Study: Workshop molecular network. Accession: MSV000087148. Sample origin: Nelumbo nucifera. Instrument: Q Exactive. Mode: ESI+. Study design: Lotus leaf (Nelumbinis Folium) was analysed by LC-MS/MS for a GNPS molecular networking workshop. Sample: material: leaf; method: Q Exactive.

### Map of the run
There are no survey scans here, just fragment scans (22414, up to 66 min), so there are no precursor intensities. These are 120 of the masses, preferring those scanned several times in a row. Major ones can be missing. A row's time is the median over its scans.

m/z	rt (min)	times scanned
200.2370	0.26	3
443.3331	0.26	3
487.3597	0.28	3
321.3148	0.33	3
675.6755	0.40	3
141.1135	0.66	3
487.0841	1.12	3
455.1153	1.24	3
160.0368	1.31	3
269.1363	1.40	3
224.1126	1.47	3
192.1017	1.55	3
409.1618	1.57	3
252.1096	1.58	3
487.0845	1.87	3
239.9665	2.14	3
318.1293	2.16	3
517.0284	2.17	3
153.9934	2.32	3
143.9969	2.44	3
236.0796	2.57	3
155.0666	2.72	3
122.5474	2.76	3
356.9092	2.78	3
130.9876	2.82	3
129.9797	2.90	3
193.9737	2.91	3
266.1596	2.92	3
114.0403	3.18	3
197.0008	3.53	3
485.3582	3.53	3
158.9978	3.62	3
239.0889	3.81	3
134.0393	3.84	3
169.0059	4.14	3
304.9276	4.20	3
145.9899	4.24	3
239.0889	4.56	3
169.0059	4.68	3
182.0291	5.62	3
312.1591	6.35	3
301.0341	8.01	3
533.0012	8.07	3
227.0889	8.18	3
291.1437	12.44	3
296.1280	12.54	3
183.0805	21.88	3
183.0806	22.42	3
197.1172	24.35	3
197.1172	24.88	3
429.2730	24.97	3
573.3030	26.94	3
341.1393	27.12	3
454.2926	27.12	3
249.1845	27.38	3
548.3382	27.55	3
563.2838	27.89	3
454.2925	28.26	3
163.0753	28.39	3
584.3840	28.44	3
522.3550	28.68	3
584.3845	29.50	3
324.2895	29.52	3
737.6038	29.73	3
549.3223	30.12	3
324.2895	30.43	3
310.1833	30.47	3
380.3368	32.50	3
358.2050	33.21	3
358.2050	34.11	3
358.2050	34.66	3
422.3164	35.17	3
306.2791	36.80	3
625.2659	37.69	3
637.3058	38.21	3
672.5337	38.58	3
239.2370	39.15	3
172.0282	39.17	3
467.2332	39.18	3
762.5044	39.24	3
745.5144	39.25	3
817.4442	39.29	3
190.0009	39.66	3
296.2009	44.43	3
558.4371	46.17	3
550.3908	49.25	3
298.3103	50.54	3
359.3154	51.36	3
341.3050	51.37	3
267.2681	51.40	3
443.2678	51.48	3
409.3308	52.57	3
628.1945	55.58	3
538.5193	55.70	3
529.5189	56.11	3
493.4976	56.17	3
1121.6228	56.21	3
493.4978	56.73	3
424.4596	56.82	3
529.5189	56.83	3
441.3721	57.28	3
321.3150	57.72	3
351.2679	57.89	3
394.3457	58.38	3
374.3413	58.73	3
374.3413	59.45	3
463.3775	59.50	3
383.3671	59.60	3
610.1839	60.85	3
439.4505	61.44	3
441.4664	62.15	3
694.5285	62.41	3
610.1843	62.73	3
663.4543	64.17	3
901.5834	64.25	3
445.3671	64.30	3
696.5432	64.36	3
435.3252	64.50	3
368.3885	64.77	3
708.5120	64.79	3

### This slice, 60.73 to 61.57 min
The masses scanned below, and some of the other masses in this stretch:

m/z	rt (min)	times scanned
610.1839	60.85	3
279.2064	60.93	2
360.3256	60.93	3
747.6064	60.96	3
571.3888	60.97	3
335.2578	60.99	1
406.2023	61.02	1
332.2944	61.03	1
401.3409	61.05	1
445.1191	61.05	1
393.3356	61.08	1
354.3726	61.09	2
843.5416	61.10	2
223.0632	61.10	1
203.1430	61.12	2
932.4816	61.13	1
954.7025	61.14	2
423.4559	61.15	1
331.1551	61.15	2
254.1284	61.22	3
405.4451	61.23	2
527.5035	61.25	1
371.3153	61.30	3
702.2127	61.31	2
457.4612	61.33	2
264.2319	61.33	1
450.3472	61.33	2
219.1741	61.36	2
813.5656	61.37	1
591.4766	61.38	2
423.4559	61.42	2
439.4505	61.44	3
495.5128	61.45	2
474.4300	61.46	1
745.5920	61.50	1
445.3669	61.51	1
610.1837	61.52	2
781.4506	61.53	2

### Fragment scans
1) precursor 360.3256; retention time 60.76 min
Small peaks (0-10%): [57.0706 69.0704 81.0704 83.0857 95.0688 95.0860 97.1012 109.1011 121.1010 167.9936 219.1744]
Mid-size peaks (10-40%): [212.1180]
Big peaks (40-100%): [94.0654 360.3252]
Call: C24H42NO+; most likely C24H41NO as [M+H]+. No structure assigned. (p = 0.84).
Chance of each structure for C24H41NO [M+H]+: N-phenyloctadecanamide, CCCCCCCCCCCCCCCCCC(=O)Nc1ccccc1, p=0.17; not listed, p=0.83
Peaks: 57.0706 = C4H9+; 69.0704 = C5H9+; 81.0704 = C6H9+; 83.0857 = C6H11+; 94.0654 = C6H8N+; 95.0860 = C7H11+; 97.1012 = C7H13+; 109.1011 = C8H13+; 121.1010 = C9H13+; 219.1744 = C15H23O+ (C9H19N lost); 360.3252 = precursor

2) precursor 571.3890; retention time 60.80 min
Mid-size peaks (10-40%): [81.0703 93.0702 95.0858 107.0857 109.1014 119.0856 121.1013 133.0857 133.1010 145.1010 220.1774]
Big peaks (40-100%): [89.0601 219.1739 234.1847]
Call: Low-mass fragments fit 145.1010 C11H13+, 133.1010 C10H13+, 133.0857 C6H13O3+, 121.1013 C9H13+, 119.0856 C9H11+, 109.1014 C8H13+, 107.0857 C8H11+, 95.0858 C7H11+, 93.0702 C7H9+, 89.0601 C4H9O2+, 81.0703 C6H9+.

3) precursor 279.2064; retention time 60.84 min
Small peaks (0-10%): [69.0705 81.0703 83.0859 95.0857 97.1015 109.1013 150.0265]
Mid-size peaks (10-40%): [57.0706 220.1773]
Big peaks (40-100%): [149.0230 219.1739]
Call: Ion formula probably C16H27N2O2+. (p = 0.68).
Chance of each structure for C16H26N2O2 [M+H]+: (3,5-ditert-butyl-4-hydroxyphenyl)methylurea, CC(C)(C)c1cc(CNC(N)=O)cc(C(C)(C)C)c1O, p=0.13; CN(Cc1cc(C(C)(C)C)c(O)c(C(C)(C)C)c1)N=O (in silico), p=0.09; not listed, p=0.78
Peaks: 57.0706 = C4H9+; 69.0705 = C5H9+; 81.0703 = C6H9+ (C10H18N2O2 lost); 83.0859 = C6H11+ (C10H16N2O2 lost); 95.0857 = C7H11+ (C9H16N2O2 lost); 97.1015 = C7H13+ (C9H14N2O2 lost); 109.1013 = C8H13+ (C8H14N2O2 lost); 219.1739 = C15H23O+ (CH4N2O lost)

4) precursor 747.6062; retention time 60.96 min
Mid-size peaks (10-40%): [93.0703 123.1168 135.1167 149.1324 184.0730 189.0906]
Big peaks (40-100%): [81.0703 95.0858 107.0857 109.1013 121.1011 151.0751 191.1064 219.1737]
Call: Low-mass fragments fit 149.1324 C11H17+, 135.1167 C10H15+, 123.1168 C9H15+, 121.1011 C9H13+, 109.1013 C8H13+, 107.0857 C8H11+, 95.0858 C7H11+, 93.0703 C7H9+, 81.0703 C6H9+.

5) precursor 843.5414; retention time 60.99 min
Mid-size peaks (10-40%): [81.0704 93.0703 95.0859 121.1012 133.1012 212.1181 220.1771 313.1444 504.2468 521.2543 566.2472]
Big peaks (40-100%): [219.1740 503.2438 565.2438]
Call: Low-mass fragments fit 133.1012 C10H13+, 121.1012 C9H13+, 95.0859 C7H11+, 93.0703 C7H9+, 81.0704 C6H9+.

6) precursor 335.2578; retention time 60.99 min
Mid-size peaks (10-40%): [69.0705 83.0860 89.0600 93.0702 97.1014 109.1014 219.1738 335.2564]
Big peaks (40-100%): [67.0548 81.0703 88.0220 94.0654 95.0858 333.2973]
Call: Low-mass fragments fit 109.1014 C8H13+, 97.1014 C7H13+, 95.0858 C7H11+, 94.0654 C6H8N+, 93.0702 C7H9+, 89.0600 C4H9O2+, 83.0860 C6H11+, 81.0703 C6H9+.

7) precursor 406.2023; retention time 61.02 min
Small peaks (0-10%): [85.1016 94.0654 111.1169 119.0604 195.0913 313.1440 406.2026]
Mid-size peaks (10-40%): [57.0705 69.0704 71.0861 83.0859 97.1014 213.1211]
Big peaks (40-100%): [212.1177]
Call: Ion formula probably C26H24N5+. (p = 0.54).
Peaks: 57.0705 = C4H9+; 69.0704 = C5H9+; 71.0861 = C5H11+; 83.0859 = C6H11+; 85.1016 = C6H13+; 94.0654 = C6H8N+; 97.1014 = C7H13+; 111.1169 = C8H15+; 119.0604 = C7H7N2+; 195.0913 = C13H11N2+; 212.1177 = C13H14N3+ (C13H10N2 lost); 406.2026 = precursor

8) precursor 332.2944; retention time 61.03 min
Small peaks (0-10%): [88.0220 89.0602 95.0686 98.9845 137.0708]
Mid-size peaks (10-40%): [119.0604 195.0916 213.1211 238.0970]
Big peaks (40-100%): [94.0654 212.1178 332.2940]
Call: [M+H]+ of C22H37NO; a weak lead is N-phenylhexadecanamide, CCCCCCCCCCCCCCCC(=O)Nc1ccccc1 or something close to it.

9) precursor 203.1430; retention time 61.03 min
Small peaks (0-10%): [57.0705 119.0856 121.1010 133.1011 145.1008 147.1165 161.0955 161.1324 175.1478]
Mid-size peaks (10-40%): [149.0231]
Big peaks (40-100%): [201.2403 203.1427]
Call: Ion formula probably C14H19O+.

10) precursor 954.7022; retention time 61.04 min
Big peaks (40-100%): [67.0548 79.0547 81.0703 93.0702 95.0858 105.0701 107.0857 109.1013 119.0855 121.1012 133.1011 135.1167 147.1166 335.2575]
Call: Low-mass fragments fit 147.1166 C11H15+, 135.1167 C10H15+, 133.1011 C10H13+, 121.1012 C9H13+, 119.0855 C9H11+, 109.1013 C8H13+, 107.0857 C8H11+, 105.0701 C8H9+, 95.0858 C7H11+, 93.0702 C7H9+, 81.0703 C6H9+, 79.0547 C6H7+.

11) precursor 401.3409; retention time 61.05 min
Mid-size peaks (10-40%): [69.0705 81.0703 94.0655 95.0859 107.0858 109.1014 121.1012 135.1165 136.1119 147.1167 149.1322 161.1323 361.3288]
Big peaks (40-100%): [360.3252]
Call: The ion is C27H45O2+. (p = 0.99).
Peaks: 69.0705 = C5H9+; 81.0703 = C6H9+; 95.0859 = C7H11+; 107.0858 = C8H11+; 109.1014 = C8H13+; 121.1012 = C9H13+; 135.1165 = C10H15+; 147.1167 = C11H15+; 149.1322 = C11H17+; 161.1323 = C12H17+

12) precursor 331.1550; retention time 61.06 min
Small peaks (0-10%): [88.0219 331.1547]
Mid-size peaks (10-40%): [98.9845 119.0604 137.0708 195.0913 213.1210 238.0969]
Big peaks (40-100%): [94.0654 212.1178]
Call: Ion formula probably C20H19N4O+. (p = 0.69). Class: Benzene and substituted derivatives.
Chance of each structure for C20H18N4O [M+H]+: 1-(N,N'-diphenylcarbamimidoyl)-3-phenylurea, O=C(NC(=Nc1ccccc1)Nc1ccccc1)Nc1ccccc1, p=0.34; not listed, p=0.66
Peaks: 94.0654 = C6H8N+; 119.0604 = C7H7N2+; 137.0708 = C7H9N2O+ (C13H10N2 lost); 195.0913 = C13H11N2+ (C7H8N2O lost); 212.1178 = C13H14N3+ (C7H5NO lost); 238.0969 = C14H12N3O+ (C6H7N lost); 331.1547 = precursor

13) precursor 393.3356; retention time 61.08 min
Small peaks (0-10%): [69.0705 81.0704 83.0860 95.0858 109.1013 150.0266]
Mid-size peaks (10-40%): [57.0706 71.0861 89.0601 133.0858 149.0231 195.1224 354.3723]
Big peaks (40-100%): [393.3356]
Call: Ion formula probably C25H45O3+. The call may need more than this one scan. (p = 0.60).
Peaks: 57.0706 = C4H9+; 69.0705 = C5H9+; 71.0861 = C5H11+; 81.0704 = C6H9+; 83.0860 = C6H11+; 95.0858 = C7H11+; 109.1013 = C8H13+; 393.3356 = precursor

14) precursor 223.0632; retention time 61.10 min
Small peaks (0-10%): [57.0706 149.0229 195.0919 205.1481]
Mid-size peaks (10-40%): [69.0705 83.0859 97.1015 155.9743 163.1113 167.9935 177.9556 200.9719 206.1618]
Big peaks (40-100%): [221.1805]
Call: Low-mass fragments fit 97.1015 C7H13+, 83.0859 C6H11+.

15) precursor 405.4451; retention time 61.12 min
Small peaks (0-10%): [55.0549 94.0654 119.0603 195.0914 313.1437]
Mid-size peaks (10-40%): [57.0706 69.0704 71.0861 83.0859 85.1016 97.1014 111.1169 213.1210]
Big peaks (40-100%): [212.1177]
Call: Ion formula probably C29H57+. This ion alone may not settle the call. (p = 0.89).
Peaks: 55.0549 = C4H7+; 57.0706 = C4H9+; 69.0704 = C5H9+; 71.0861 = C5H11+; 83.0859 = C6H11+; 85.1016 = C6H13+; 97.1014 = C7H13+; 111.1169 = C8H15+

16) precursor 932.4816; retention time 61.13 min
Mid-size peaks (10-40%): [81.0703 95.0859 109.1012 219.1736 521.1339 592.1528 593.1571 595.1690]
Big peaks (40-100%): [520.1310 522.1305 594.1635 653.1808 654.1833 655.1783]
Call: Low-mass fragments fit 109.1012 C8H13+, 95.0859 C7H11+, 81.0703 C6H9+.

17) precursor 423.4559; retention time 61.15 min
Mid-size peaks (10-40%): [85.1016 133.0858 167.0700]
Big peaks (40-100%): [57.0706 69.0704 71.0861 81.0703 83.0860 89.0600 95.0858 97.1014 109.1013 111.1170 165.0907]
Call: C29H59O+; most likely C29H58O as [M+H]+. No structure assigned. (p = 0.92).
Peaks: 57.0706 = C4H9+; 69.0704 = C5H9+; 71.0861 = C5H11+; 81.0703 = C6H9+; 83.0860 = C6H11+; 85.1016 = C6H13+; 95.0858 = C7H11+; 97.1014 = C7H13+; 109.1013 = C8H13+; 111.1170 = C8H15+

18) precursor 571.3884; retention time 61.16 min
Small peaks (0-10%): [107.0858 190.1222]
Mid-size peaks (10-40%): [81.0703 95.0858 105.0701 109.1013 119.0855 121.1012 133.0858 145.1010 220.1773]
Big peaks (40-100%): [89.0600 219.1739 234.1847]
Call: Low-mass fragments fit 145.1010 C11H13+, 133.0858 C6H13O3+, 121.1012 C9H13+, 119.0855 C9H11+, 109.1013 C8H13+, 107.0858 C8H11+, 105.0701 C8H9+, 95.0858 C7H11+, 89.0600 C4H9O2+, 81.0703 C6H9+.

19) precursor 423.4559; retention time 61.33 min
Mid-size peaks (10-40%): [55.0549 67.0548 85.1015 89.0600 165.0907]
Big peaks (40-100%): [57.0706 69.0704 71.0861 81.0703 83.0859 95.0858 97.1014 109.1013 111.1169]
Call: C29H59O+; most likely C29H58O as [M+H]+. No structure assigned. (p = 0.92).
Peaks: 55.0549 = C4H7+; 57.0706 = C4H9+; 67.0548 = C5H7+; 69.0704 = C5H9+; 71.0861 = C5H11+; 81.0703 = C6H9+; 83.0859 = C6H11+; 85.1015 = C6H13+; 95.0858 = C7H11+; 97.1014 = C7H13+; 109.1013 = C8H13+; 111.1169 = C8H15+

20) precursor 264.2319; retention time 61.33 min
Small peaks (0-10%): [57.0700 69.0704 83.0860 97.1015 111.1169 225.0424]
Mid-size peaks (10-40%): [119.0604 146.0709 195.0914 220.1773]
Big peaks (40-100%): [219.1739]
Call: The ion is C17H30NO+. (p = 0.92). Class: Benzene and substituted derivatives.
Peaks: 57.0700 = C4H9+; 69.0704 = C5H9+ (C12H21NO lost); 83.0860 = C6H11+ (C11H19NO lost); 97.1015 = C7H13+ (C10H17NO lost); 111.1169 = C8H15+ (C9H15NO lost); 219.1739 = C15H23O+ (C2H7N lost)

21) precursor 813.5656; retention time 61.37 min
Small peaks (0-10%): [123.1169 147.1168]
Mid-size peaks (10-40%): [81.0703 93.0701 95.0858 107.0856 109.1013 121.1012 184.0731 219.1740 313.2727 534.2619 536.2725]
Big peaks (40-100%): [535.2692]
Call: Low-mass fragments fit 147.1168 C11H15+, 123.1169 C9H15+, 121.1012 C9H13+, 109.1013 C8H13+, 107.0856 C8H11+, 95.0858 C7H11+, 93.0701 C7H9+, 81.0703 C6H9+.

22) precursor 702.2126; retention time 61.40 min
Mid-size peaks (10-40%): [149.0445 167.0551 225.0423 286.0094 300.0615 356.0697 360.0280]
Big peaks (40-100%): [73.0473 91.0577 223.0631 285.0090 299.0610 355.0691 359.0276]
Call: Reads as siloxane background ion. (p = 0.95)

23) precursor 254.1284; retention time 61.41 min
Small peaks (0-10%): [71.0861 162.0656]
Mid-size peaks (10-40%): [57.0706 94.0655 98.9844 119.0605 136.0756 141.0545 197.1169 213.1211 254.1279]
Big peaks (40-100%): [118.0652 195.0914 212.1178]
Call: C15H16N3O+; most likely C15H15N3O as [M+H]+. No structure assigned. (p = 0.93). Class: Benzene and substituted derivatives.
Chance of each structure for C15H15N3O [M+H]+: N-(N,N'-diphenylcarbamimidoyl)acetamide, CC(=O)NC(=Nc1ccccc1)Nc1ccccc1, p=0.14; CC(=O)N(C(N)=Nc1ccccc1)c1ccccc1 (in silico), p=0.04; not listed, p=0.82
Peaks: 57.0706 = C4H9+ (C11H7N3O lost); 71.0861 = C5H11+ (C10H5N3O lost); 94.0655 = C6H8N+ (C9H8N2O lost); 118.0652 = C8H8N+ (C7H8N2O lost); 119.0605 = C7H7N2+ (C8H9NO lost); 136.0756 = C8H10NO+ (C7H6N2 lost); 162.0656 = C8H8N3O+ (C7H8 lost); 195.0914 = C13H11N2+ (C2H5NO lost); 212.1178 = C13H14N3+ (C2H2O lost); 254.1279 = precursor

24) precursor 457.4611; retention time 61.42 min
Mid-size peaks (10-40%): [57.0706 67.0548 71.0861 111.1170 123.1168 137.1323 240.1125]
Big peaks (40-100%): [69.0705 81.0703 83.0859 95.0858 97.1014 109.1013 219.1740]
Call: C29H61O3+; most likely C29H60O3 as [M+H]+. No structure assigned. (p = 0.96). Class: Fatty Acyls.
Peaks: 57.0706 = C4H9+; 67.0548 = C5H7+; 69.0705 = C5H9+; 71.0861 = C5H11+; 81.0703 = C6H9+; 83.0859 = C6H11+; 95.0858 = C7H11+; 97.1014 = C7H13+; 109.1013 = C8H13+; 111.1170 = C8H15+; 123.1168 = C9H15+; 137.1323 = C10H17+

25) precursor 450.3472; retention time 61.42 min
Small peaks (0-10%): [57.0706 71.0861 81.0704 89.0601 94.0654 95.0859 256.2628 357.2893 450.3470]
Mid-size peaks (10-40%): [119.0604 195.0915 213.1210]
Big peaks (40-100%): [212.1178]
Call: C29H44N3O+; most likely C29H43N3O as [M+H]+. No structure assigned. (p = 0.93).
Chance of each structure for C29H43N3O [M+H]+: CCCCCCCCCCCCCCCC(=O)NC(=Nc1ccccc1)Nc1ccccc1 (in silico), p=0.22; not listed, p=0.78
Peaks: 57.0706 = C4H9+; 71.0861 = C5H11+; 81.0704 = C6H9+; 94.0654 = C6H8N+; 95.0859 = C7H11+; 119.0604 = C7H7N2+; 195.0915 = C13H11N2+; 212.1178 = C13H14N3+; 256.2628 = C16H34NO+ (C13H10N2 lost); 450.3470 = precursor

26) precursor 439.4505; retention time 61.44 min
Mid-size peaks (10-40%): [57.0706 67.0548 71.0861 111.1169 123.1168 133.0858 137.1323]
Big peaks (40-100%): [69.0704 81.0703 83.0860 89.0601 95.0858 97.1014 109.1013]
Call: C29H59O2+; most likely C29H58O2 as [M+H]+. No structure assigned. (p = 0.79).
Peaks: 57.0706 = C4H9+; 67.0548 = C5H7+; 69.0704 = C5H9+; 71.0861 = C5H11+; 81.0703 = C6H9+; 83.0860 = C6H11+; 95.0858 = C7H11+; 97.1014 = C7H13+; 109.1013 = C8H13+; 111.1169 = C8H15+; 123.1168 = C9H15+; 137.1323 = C10H17+

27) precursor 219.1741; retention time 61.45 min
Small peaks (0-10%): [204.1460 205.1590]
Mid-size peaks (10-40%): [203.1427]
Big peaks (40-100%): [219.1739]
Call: The ion is C15H23O+. Possibly formed in the source. (p = 0.99).
Peaks: 203.1427 = C14H19O+ (CH4 lost); 205.1590 = C14H21O+ (CH2 lost); 219.1739 = precursor

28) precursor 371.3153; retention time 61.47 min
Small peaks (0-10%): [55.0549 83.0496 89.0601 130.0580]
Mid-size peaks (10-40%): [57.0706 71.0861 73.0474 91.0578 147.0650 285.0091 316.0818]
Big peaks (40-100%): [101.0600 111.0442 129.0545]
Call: The ion is C22H43O4+. (p = 1.00).
Peaks: 55.0549 = C4H7+; 57.0706 = C4H9+; 71.0861 = C5H11+; 83.0496 = C5H7O+; 101.0600 = C5H9O2+; 111.0442 = C6H7O2+; 129.0545 = C6H9O3+; 147.0650 = C6H11O4+

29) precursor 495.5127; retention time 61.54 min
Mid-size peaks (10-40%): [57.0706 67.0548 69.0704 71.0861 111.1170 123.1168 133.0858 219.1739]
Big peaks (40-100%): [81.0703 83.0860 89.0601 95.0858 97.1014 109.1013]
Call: Ion formula probably C33H67O2+. This ion alone may not settle the call. (p = 0.82).
Peaks: 57.0706 = C4H9+; 67.0548 = C5H7+; 69.0704 = C5H9+; 71.0861 = C5H11+; 81.0703 = C6H9+; 83.0860 = C6H11+; 95.0858 = C7H11+; 97.1014 = C7H13+; 109.1013 = C8H13+; 111.1170 = C8H15+; 123.1168 = C9H15+

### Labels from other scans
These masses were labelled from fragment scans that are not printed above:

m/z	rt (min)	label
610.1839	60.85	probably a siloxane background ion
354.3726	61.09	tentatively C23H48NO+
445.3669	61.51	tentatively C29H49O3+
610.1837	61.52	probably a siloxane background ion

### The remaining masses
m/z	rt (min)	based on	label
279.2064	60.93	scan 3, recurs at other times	tentatively C16H27N2O2+ (perhaps background, or a peak's tail)
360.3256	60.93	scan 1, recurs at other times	probably C24H41NO [M+H]+ (perhaps background, or a peak's tail)
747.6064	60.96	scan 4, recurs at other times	unlabelled (perhaps background, or a peak's tail)
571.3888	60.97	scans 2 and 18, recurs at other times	unlabelled (perhaps background, or a peak's tail)
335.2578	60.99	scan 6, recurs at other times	unlabelled (perhaps background, or a peak's tail)
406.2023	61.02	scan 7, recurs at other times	tentatively C26H24N5+ (perhaps background, or a peak's tail)
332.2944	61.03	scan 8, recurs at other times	tentatively N-phenylhexadecanamide or an isomer, C22H37NO [M+H]+, usually a lab contaminant (perhaps background, or a peak's tail)
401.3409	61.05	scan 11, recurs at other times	C27H45O2+ (perhaps background, or a peak's tail)
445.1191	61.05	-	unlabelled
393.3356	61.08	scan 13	tentatively C25H45O3+
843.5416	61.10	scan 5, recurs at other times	unlabelled (perhaps background, or a peak's tail)
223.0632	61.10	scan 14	unlabelled
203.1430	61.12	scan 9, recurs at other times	tentatively C14H19O+ (perhaps background, or a peak's tail)
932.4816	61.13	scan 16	unlabelled
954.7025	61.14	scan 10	unlabelled
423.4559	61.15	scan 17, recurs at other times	probably C29H58O [M+H]+ (perhaps background, or a peak's tail)
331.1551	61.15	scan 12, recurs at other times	tentatively C20H19N4O+ (perhaps background, or a peak's tail)
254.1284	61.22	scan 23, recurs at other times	probably C15H15N3O [M+H]+ (perhaps background, or a peak's tail)
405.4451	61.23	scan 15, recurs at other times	tentatively C29H57+ (perhaps background, or a peak's tail)
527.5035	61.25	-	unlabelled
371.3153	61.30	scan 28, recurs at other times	C22H43O4+ (perhaps background, or a peak's tail)
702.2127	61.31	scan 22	probably a siloxane background ion
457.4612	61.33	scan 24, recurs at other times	probably C29H60O3 [M+H]+ (perhaps background, or a peak's tail)
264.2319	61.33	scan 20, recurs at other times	C17H30NO+ (perhaps background, or a peak's tail)
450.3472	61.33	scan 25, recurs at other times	probably C29H43N3O [M+H]+ (perhaps background, or a peak's tail)
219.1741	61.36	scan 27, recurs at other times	C15H23O+ (perhaps background, or a peak's tail)
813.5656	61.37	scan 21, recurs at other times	unlabelled (perhaps background, or a peak's tail)
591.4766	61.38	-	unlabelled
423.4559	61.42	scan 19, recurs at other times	probably C29H58O [M+H]+ (perhaps background, or a peak's tail)
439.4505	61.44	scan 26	probably C29H58O2 [M+H]+
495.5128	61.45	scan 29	tentatively C33H67O2+
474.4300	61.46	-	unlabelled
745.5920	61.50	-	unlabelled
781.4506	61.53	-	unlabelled